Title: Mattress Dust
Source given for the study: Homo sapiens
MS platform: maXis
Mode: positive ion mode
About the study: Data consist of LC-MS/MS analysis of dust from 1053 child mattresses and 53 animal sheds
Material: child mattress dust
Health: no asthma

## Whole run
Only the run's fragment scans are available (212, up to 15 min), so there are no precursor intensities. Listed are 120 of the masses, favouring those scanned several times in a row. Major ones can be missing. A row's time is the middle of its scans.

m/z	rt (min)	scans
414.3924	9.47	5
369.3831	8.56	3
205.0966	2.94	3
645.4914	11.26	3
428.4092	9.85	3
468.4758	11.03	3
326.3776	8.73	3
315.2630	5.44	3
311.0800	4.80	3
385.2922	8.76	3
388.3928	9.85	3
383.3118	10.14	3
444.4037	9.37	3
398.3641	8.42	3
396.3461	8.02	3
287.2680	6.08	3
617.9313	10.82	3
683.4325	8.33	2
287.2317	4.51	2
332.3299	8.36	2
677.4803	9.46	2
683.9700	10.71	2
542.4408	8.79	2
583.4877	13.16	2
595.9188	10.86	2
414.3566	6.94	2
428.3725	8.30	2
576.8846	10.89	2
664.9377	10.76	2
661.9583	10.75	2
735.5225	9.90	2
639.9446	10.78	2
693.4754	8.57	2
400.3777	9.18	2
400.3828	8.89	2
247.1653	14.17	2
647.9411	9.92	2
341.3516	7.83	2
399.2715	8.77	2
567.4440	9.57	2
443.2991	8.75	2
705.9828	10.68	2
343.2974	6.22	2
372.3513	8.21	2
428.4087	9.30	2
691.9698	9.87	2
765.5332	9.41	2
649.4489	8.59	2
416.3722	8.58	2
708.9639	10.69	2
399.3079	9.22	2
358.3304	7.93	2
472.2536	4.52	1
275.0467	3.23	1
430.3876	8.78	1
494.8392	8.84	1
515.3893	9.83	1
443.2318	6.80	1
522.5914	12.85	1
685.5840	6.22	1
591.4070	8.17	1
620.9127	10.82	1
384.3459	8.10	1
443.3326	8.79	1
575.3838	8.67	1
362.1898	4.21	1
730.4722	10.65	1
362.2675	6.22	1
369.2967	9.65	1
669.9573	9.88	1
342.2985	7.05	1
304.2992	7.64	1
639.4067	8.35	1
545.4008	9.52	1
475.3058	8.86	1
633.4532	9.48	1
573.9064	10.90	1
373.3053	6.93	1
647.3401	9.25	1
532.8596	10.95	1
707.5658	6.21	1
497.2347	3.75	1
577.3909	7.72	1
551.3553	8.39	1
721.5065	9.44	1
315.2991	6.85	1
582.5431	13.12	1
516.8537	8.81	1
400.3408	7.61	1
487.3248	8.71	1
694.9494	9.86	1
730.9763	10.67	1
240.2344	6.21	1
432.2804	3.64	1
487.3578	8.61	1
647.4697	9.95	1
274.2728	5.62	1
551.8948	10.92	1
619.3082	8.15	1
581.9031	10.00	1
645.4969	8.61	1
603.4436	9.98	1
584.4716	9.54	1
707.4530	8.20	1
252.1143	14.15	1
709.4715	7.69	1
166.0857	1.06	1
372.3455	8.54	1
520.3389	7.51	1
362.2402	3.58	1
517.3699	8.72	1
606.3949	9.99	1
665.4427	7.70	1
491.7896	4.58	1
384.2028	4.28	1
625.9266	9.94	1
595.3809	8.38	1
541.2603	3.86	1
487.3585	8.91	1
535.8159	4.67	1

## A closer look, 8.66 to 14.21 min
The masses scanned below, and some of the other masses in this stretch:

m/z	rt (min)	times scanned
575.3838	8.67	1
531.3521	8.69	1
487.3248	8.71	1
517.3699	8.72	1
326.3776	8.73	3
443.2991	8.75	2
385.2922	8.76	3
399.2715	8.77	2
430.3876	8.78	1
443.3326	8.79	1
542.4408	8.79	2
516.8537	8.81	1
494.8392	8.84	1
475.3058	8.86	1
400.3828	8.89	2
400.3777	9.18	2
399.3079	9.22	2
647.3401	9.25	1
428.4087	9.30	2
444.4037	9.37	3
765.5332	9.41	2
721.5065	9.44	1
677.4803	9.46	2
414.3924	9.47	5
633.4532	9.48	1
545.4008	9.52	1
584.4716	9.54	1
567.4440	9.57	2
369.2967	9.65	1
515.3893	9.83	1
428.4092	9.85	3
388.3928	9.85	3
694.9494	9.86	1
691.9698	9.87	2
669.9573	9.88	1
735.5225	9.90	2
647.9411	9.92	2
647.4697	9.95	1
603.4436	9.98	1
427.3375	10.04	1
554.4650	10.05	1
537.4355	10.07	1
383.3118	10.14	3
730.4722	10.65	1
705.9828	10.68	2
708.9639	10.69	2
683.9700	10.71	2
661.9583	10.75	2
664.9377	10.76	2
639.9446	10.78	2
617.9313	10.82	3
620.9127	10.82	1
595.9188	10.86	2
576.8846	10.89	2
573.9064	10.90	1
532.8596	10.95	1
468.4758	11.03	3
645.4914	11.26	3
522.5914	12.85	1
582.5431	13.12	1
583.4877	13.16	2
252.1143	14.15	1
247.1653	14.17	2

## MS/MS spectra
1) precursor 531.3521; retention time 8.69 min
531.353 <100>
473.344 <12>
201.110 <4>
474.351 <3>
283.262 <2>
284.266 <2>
[M+Na]+ of C26H52O9; a weak lead is CCCCCCCCCCCCOCCOCCOCCOCCOCCOCCOCC(=O)O or something close to it. Confidence 0.62. Class: Carboxylic acids and derivatives. This scan alone may not settle the call.
Assigned peaks: 531.353 = C26H52NaO9+ (precursor); 283.262 = C18H35O2+

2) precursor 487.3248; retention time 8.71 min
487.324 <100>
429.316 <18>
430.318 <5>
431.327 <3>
[M+Na]+ of C24H48O8; probably 3,6,9,12,15,18-Hexaoxatriacontanoic acid, CCCCCCCCCCCCOCCOCCOCCOCCOCCOCC(=O)O or a near isomer. Confidence 0.75. Class: Carboxylic acids and derivatives.

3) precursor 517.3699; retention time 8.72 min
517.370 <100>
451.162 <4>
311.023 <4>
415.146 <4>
Tentative composition C26H54NaO8+. This ion alone may not settle the call.

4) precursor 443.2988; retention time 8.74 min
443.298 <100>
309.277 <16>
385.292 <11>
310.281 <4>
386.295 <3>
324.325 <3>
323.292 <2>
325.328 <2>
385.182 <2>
C22H44NaO7+; most likely C22H44O7 as [M+Na]+. No structure assigned. This scan alone may not settle the call. Confidence 0.72.
Possible structures for C22H44O7 [M+Na]+ (probability): 0.37 3,6,9,12,15-Pentaoxaheptacosanoicacid, CCCCCCCCCCCCOCCOCCOCCOCCOCC(=O)O; 0.63 something else

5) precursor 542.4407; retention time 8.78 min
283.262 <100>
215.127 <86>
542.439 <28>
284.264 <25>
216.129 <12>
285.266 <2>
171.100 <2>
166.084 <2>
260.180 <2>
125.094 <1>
Tentative composition C31H60NO6+. Confidence 0.67.
Possible structures for C31H60NO6 [M]+ (probability): 0.15 CCCCCCCCCCCCCCCC(=O)OCC[N+](C)(C)CCOC(=O)CCCCCCCC(=O)O (in silico); 0.85 something else
Assigned peaks: 542.439 = C31H60NO6+ (precursor); 283.262 = C18H35O2+; 215.127 = C11H19O4+

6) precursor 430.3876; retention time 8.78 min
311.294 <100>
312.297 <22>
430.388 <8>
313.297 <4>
[M]+ of C25H52NO4; a weak lead is bis(2-hydroxyethyl)-methyl-(2-octadecanoyloxyethyl)azanium, CCCCCCCCCCCCCCCCCC(=O)OCC[N+](C)(CCO)CCO or something close to it. Confidence 0.62.
Assigned peaks: 430.388 = C25H52NO4+ (precursor); 311.294 = C20H39O2+

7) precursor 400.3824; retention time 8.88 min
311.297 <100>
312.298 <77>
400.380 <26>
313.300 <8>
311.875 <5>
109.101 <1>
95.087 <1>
[M]+ of C24H50NO3; a weak lead is 2-hydroxyethyl-dimethyl-(2-octadecanoyloxyethyl)azanium, CCCCCCCCCCCCCCCCCC(=O)OCC[N+](C)(C)CCO or something close to it. Confidence 0.59.
Assigned peaks: 400.380 = C24H50NO3+ (precursor); 311.297 = C20H39O2+ loss of C4H11NO

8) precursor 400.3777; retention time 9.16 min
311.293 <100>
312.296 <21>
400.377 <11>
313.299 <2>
[M]+ of C24H50NO3; a weak lead is 2-hydroxyethyl-dimethyl-(2-octadecanoyloxyethyl)azanium, CCCCCCCCCCCCCCCCCC(=O)OCC[N+](C)(C)CCO or something close to it. Confidence 0.59.
Assigned peaks: 400.377 = C24H50NO3+ (precursor); 311.293 = C20H39O2+ loss of C4H11NO

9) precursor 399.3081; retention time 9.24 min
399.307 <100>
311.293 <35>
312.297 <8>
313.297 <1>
[M+Na]+ of C21H44O5; a weak lead is 2-[2-[2-(2-tridecan-7-yloxyethoxy)ethoxy]ethoxy]ethanol, CCCCCCC(CCCCCC)OCCOCCOCCOCCO or something close to it. This ion alone may not settle the call. Confidence 0.52.
Assigned peaks: 399.307 = C21H44NaO5+ (precursor); 311.293 = C20H39O2+

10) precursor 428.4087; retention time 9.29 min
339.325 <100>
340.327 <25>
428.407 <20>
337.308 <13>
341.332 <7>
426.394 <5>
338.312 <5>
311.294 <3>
C26H54NO3+; most likely C26H54NO3 as [M]+. No structure assigned. Confidence 0.81.
Possible structures for C26H54NO3 [M]+ (probability): 0.17 CCCCCCCCCCCCCCCCCCCC(=O)OCC[N+](C)(C)CCO (in silico); 0.83 something else
Assigned peaks: 428.407 = C26H54NO3+ (precursor); 339.325 = C22H43O2+ loss of C4H11NO

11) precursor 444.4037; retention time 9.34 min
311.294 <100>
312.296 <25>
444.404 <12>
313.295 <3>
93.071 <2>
Tentative composition C26H54NO4+. Confidence 0.68.
Possible structures for C26H54NO4 [M]+ (probability): 0.11 CCCCCCCCCCCCCCCCCC(=O)OCC[N+](C)(C)CCOCCO (in silico); 0.89 something else
Assigned peaks: 444.404 = C26H54NO4+ (precursor); 311.294 = C20H39O2+

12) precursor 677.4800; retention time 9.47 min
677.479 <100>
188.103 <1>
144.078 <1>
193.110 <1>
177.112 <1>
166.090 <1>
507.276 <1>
[M+Na]+ of C34H70O11; a weak lead is CCCCCCCCCCCCCCOCCOCCOCCOCCOCCOCCOCCOCCOCCOCCO or something close to it. This ion alone may not settle the call. Confidence 0.50.
Assigned peaks: 677.479 = C34H70NaO11+ (precursor); 507.276 = C22H44NaO11+; 177.112 = C8H17O4+

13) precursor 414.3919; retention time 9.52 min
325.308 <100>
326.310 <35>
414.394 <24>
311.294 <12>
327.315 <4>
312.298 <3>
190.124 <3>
C25H52NO3+; most likely C25H52NO3 as [M]+. No structure assigned. Confidence 0.84.
Possible structures for C25H52NO3 [M]+ (probability): 0.11 CCCCCCCCCCCCCCCCCC(=O)OCCC[N+](C)(C)CCO (in silico); 0.89 something else
Assigned peaks: 414.394 = C25H52NO3+ (precursor); 325.308 = C21H41O2+ loss of C4H11NO; 311.294 = C20H39O2+

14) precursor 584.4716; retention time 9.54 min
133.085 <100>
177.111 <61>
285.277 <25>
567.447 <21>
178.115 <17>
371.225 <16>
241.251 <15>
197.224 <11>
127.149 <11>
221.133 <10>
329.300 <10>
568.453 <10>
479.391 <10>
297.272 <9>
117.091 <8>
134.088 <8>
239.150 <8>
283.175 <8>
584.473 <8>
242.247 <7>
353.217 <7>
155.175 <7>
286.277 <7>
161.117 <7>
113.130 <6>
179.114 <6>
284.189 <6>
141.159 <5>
[M+NH4]+ of C30H62O9; a weak lead is CCCCCCCCCCCCCCOCCOCCOCCOCCOCCOCCOCCOCCO or something close to it. Confidence 0.51. Class: Organooxygen compounds.
Assigned peaks: 584.473 = C30H66NO9+ (precursor); 567.447 = C30H63O9+ loss of NH3; 479.391 = C26H55O7+; 371.225 = C16H35O9+; 286.277 = C17H36NO2+; 285.277 = C18H37O2+; 283.175 = C12H27O7+; 242.247 = C15H32NO+; 241.251 = C16H33O+; 239.150 = C10H23O6+; 221.133 = C17H17+; 197.224 = C14H29+; 177.111 = C8H17O4+; 161.117 = C8H17O3+; 133.085 = C6H13O3+; 127.149 = C9H19+; 117.091 = C6H13O2+

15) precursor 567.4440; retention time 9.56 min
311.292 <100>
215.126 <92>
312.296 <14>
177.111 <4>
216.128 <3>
Comes out with scan 14, and the two masses fit one molecule, C30H62O9, as [M+NH4]+ there and [M+H]+ here. So this ion is probably C30H63O9+.
Possible structures for C30H62O9 [M+H]+ (probability): 0.31 CCCCCCCCCCCCCCOCCOCCOCCOCCOCCOCCOCCOCCO; 0.69 something else
Assigned peaks: 311.292 = C20H39O2+; 215.126 = C11H19O4+; 177.111 = C8H17O4+

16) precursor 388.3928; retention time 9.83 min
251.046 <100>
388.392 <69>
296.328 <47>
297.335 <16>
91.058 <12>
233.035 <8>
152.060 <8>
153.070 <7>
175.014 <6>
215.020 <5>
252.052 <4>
Ion formula C27H50N+; adduct and structure open. This scan alone may not settle the call. Some main peaks are unassigned, so the spectrum may be mixed.

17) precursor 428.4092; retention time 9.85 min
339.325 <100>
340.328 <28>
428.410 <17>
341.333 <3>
C26H54NO3+; most likely C26H54NO3 as [M]+. No structure assigned. Confidence 0.81.
Possible structures for C26H54NO3 [M]+ (probability): 0.17 CCCCCCCCCCCCCCCCCCCC(=O)OCC[N+](C)(C)CCO (in silico); 0.83 something else
Assigned peaks: 428.410 = C26H54NO3+ (precursor); 339.325 = C22H43O2+ loss of C4H11NO

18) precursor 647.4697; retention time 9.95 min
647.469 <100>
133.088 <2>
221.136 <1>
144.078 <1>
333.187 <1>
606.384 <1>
Tentative composition C33H68NaO10+. This scan alone may not settle the call.

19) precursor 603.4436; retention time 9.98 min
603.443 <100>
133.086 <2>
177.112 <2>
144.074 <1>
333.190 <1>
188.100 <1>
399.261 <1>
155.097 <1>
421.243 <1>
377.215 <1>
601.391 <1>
C31H64NaO9+; most likely C31H64O9 as [M+Na]+. No structure assigned. Confidence 0.75.
Possible structures for C31H64O9 [M+Na]+ (probability): 0.28 CCCCCCCCCCCCCCCOCCOCCOCCOCCOCCOCCOCCOCCO; 0.16 CCCCCCCCCCCCCOCCOCCOCCOCCOCCOCCOCCOCCOCC; 0.04 CCCCCCCCCCCCOCC(C)OCC(C)OCC(C)OCCOCCOCCOCCOCCO; 0.52 something else
Assigned peaks: 603.443 = C31H64NaO9+ (precursor); 421.243 = C18H38NaO9+; 399.261 = C18H39O9+; 377.215 = C16H34NaO8+; 333.190 = C14H30NaO7+

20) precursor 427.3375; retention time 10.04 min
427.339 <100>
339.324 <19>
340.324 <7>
[M+Na]+ of C23H48O5; a weak lead is 2-[2-[2-(2-pentadecoxyethoxy)ethoxy]ethoxy]ethanol, CCCCCCCCCCCCCCCOCCOCCOCCOCCO or something close to it. This ion alone may not settle the call. Confidence 0.64.
Assigned peaks: 427.339 = C23H48NaO5+ (precursor); 339.324 = C22H43O2+

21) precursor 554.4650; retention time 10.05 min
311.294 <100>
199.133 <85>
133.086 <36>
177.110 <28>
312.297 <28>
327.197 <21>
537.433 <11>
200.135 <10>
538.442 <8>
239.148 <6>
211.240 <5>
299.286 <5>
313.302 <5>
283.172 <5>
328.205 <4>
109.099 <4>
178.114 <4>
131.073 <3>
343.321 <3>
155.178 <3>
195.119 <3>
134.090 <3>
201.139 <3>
C29H64NO8+; most likely C29H60O8 as [M+NH4]+. No structure assigned. Confidence 0.87. Class: Organooxygen compounds. This scan alone may not settle the call.
Possible structures for C29H60O8 [M+NH4]+ (probability): 0.44 CCCCCCCCCCCCCCCOCCOCCOCCOCCOCCOCCOCCO; 0.56 something else
Assigned peaks: 537.433 = C29H61O8+ loss of NH3; 239.148 = C10H23O6+; 211.240 = C15H31+; 199.133 = C11H19O3+; 109.099 = C8H13+

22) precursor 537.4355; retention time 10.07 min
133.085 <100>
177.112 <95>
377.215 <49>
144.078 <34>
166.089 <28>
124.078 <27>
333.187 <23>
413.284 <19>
Elutes with scan 21, and together they fit one molecule, C29H60O8, as [M+NH4]+ there and [M+H]+ here. So this ion is probably C29H61O8+.
Possible structures for C29H60O8 [M+H]+ (probability): 0.44 CCCCCCCCCCCCCCCOCCOCCOCCOCCOCCOCCOCCO; 0.03 CC(C)CCCC(C)CCCC(C)CCOCCOCCOCCOCCOCCOCCOCCO; 0.03 CCCCCCCCCCCCCOCC(C)OCC(C)OCCOCCOCCOCCOCCO; 0.50 something else

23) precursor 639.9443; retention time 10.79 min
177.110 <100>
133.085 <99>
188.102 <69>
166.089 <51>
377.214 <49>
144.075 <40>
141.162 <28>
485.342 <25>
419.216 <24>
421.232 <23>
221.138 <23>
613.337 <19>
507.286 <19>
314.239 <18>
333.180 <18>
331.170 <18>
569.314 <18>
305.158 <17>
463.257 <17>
By mass alone: 144.075 C5H10N3O2+, 141.162 C10H21+. No formula scored well. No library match.

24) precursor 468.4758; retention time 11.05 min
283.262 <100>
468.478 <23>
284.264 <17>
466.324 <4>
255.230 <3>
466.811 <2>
Tentative composition C30H62NO2+. This scan alone may not settle the call. Confidence 0.75.
Assigned peaks: 468.478 = C30H62NO2+ (precursor); 283.262 = C18H35O2+

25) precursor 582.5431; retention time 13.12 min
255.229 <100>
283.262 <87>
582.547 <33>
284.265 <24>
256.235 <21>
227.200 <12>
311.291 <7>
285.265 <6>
Tentative composition C36H72NO4+. Confidence 0.82.
Assigned peaks: 582.547 = C36H72NO4+ (precursor); 311.291 = C20H39O2+; 283.262 = C18H35O2+; 255.229 = C16H31O2+; 227.200 = C14H27O2+

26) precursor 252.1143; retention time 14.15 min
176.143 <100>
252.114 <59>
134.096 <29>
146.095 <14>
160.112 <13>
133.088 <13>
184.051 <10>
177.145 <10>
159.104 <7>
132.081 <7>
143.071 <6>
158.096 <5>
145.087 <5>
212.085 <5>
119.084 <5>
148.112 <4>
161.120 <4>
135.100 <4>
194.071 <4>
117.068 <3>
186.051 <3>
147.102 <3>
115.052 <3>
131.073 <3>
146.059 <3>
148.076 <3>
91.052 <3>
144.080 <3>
Precursor loses C5H8 to 184.051. Ranked ion formulas (unconfirmed): C14H19ClNO+ 0.43. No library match.

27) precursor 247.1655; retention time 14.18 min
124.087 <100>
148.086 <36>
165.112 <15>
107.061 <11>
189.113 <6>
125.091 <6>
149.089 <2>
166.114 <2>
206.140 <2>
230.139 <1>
Tentative composition C12H19N6+. Confidence 0.74.
Assigned peaks: 189.113 = C10H13N4+ loss of C2H6N2; 165.112 = C8H13N4+ loss of C4H6N2; 148.086 = C8H10N3+ loss of C4H9N3; 124.087 = C6H10N3+; 107.061 = C6H7N2+

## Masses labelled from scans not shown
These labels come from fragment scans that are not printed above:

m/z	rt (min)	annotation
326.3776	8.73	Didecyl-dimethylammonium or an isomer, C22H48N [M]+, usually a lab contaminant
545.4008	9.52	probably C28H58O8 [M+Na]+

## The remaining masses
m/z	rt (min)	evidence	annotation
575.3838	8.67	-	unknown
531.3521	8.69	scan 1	tentatively CCCCCCCCCCCCOCCOCCOCCOCCOCCOCCOCC(=O)O or an isomer, C26H52O9 [M+Na]+, usually a lab contaminant
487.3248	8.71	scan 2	likely 3,6,9,12,15,18-Hexaoxatriacontanoic acid or an isomer, C24H48O8 [M+Na]+, usually a lab contaminant
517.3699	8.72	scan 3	tentatively C26H54NaO8+
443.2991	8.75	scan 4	probably C22H44O7 [M+Na]+
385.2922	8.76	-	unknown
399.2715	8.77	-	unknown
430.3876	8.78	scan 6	tentatively bis(2-hydroxyethyl)-methyl-(2-octadecanoyloxyethyl)azanium or an isomer, C25H52NO4 [M]+, usually a lab contaminant
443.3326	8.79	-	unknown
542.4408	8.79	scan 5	tentatively C31H60NO6+
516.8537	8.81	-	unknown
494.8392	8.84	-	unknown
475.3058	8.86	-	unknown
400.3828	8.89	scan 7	tentatively 2-hydroxyethyl-dimethyl-(2-octadecanoyloxyethyl)azanium or an isomer, C24H50NO3 [M]+, usually a lab contaminant
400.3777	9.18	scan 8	tentatively 2-hydroxyethyl-dimethyl-(2-octadecanoyloxyethyl)azanium or an isomer, C24H50NO3 [M]+, usually a lab contaminant
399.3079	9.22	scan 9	tentatively 2-[2-[2-(2-tridecan-7-yloxyethoxy)ethoxy]ethoxy]ethanol or an isomer, C21H44O5 [M+Na]+, usually a lab contaminant
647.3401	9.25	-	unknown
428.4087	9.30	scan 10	probably C26H54NO3 [M]+
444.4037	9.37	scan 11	tentatively C26H54NO4+
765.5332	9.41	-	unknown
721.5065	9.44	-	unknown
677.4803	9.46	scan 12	tentatively CCCCCCCCCCCCCCOCCOCCOCCOCCOCCOCCOCCOCCOCCOCCO or an isomer, C34H70O11 [M+Na]+, usually a lab contaminant
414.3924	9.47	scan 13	probably C25H52NO3 [M]+
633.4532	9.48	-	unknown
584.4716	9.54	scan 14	tentatively CCCCCCCCCCCCCCOCCOCCOCCOCCOCCOCCOCCOCCO or an isomer, C30H62O9 [M+NH4]+, usually a lab contaminant
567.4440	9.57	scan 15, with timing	probably [M+H]+ of the molecule that gives 584.4716 (tentatively CCCCCCCCCCCCCCOCCOCCOCCOCCOCCOCCOCCOCCO or an isomer), usually a lab contaminant
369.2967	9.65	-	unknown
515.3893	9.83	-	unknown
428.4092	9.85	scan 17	probably C26H54NO3 [M]+
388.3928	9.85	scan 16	probably C27H50N+ (the spectrum may be mixed)
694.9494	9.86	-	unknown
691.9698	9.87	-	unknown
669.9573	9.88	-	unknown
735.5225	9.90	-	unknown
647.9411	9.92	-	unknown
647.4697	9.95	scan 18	tentatively C33H68NaO10+
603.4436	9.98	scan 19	probably C31H64O9 [M+Na]+
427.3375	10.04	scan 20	tentatively 2-[2-[2-(2-pentadecoxyethoxy)ethoxy]ethoxy]ethanol or an isomer, C23H48O5 [M+Na]+, usually a lab contaminant
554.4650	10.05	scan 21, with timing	probably [M+NH4]+ of the molecule that gives 537.4355 (C29H60O8)
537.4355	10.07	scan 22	probably C29H60O8 [M+H]+
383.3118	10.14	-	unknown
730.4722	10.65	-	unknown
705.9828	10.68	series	likely a PEG-type polymer or detergent, in a series 44.026 Da apart in neutral mass
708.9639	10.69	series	likely a PEG-type polymer or detergent, in a series 44.026 Da apart in neutral mass
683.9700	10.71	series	likely a PEG-type polymer or detergent, in a series 44.026 Da apart in neutral mass
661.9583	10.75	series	likely a PEG-type polymer or detergent, in a series 44.026 Da apart in neutral mass
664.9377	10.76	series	likely a PEG-type polymer or detergent, in a series 44.026 Da apart in neutral mass
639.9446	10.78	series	likely a PEG-type polymer or detergent, in a series 44.026 Da apart in neutral mass
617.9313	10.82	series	likely a PEG-type polymer or detergent, in a series 44.026 Da apart in neutral mass
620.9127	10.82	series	likely a PEG-type polymer or detergent, in a series 44.026 Da apart in neutral mass
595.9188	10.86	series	likely a PEG-type polymer or detergent, in a series 44.026 Da apart in neutral mass
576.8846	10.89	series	likely a PEG-type polymer or detergent, in a series 44.026 Da apart in neutral mass
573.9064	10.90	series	likely a PEG-type polymer or detergent, in a series 44.026 Da apart in neutral mass
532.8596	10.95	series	likely a PEG-type polymer or detergent, in a series 44.026 Da apart in neutral mass
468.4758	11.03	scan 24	tentatively C30H62NO2+
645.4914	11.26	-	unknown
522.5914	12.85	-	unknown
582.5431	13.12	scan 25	tentatively C36H72NO4+
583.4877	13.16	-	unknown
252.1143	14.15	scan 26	unknown
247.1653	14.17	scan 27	tentatively C12H19N6+

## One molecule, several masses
- At 9.54 min, 2 masses probably come from one molecule, tentatively CCCCCCCCCCCCCCOCCOCCOCCOCCOCCOCCOCCOCCO or an isomer (C30H62O9), usually a lab contaminant: 584.4716 [M+NH4]+ and 567.4440 [M+H]+.
- At 10.07 min, 2 masses probably come from one molecule, C29H60O8: 537.4355 [M+H]+ and 554.4650 [M+NH4]+.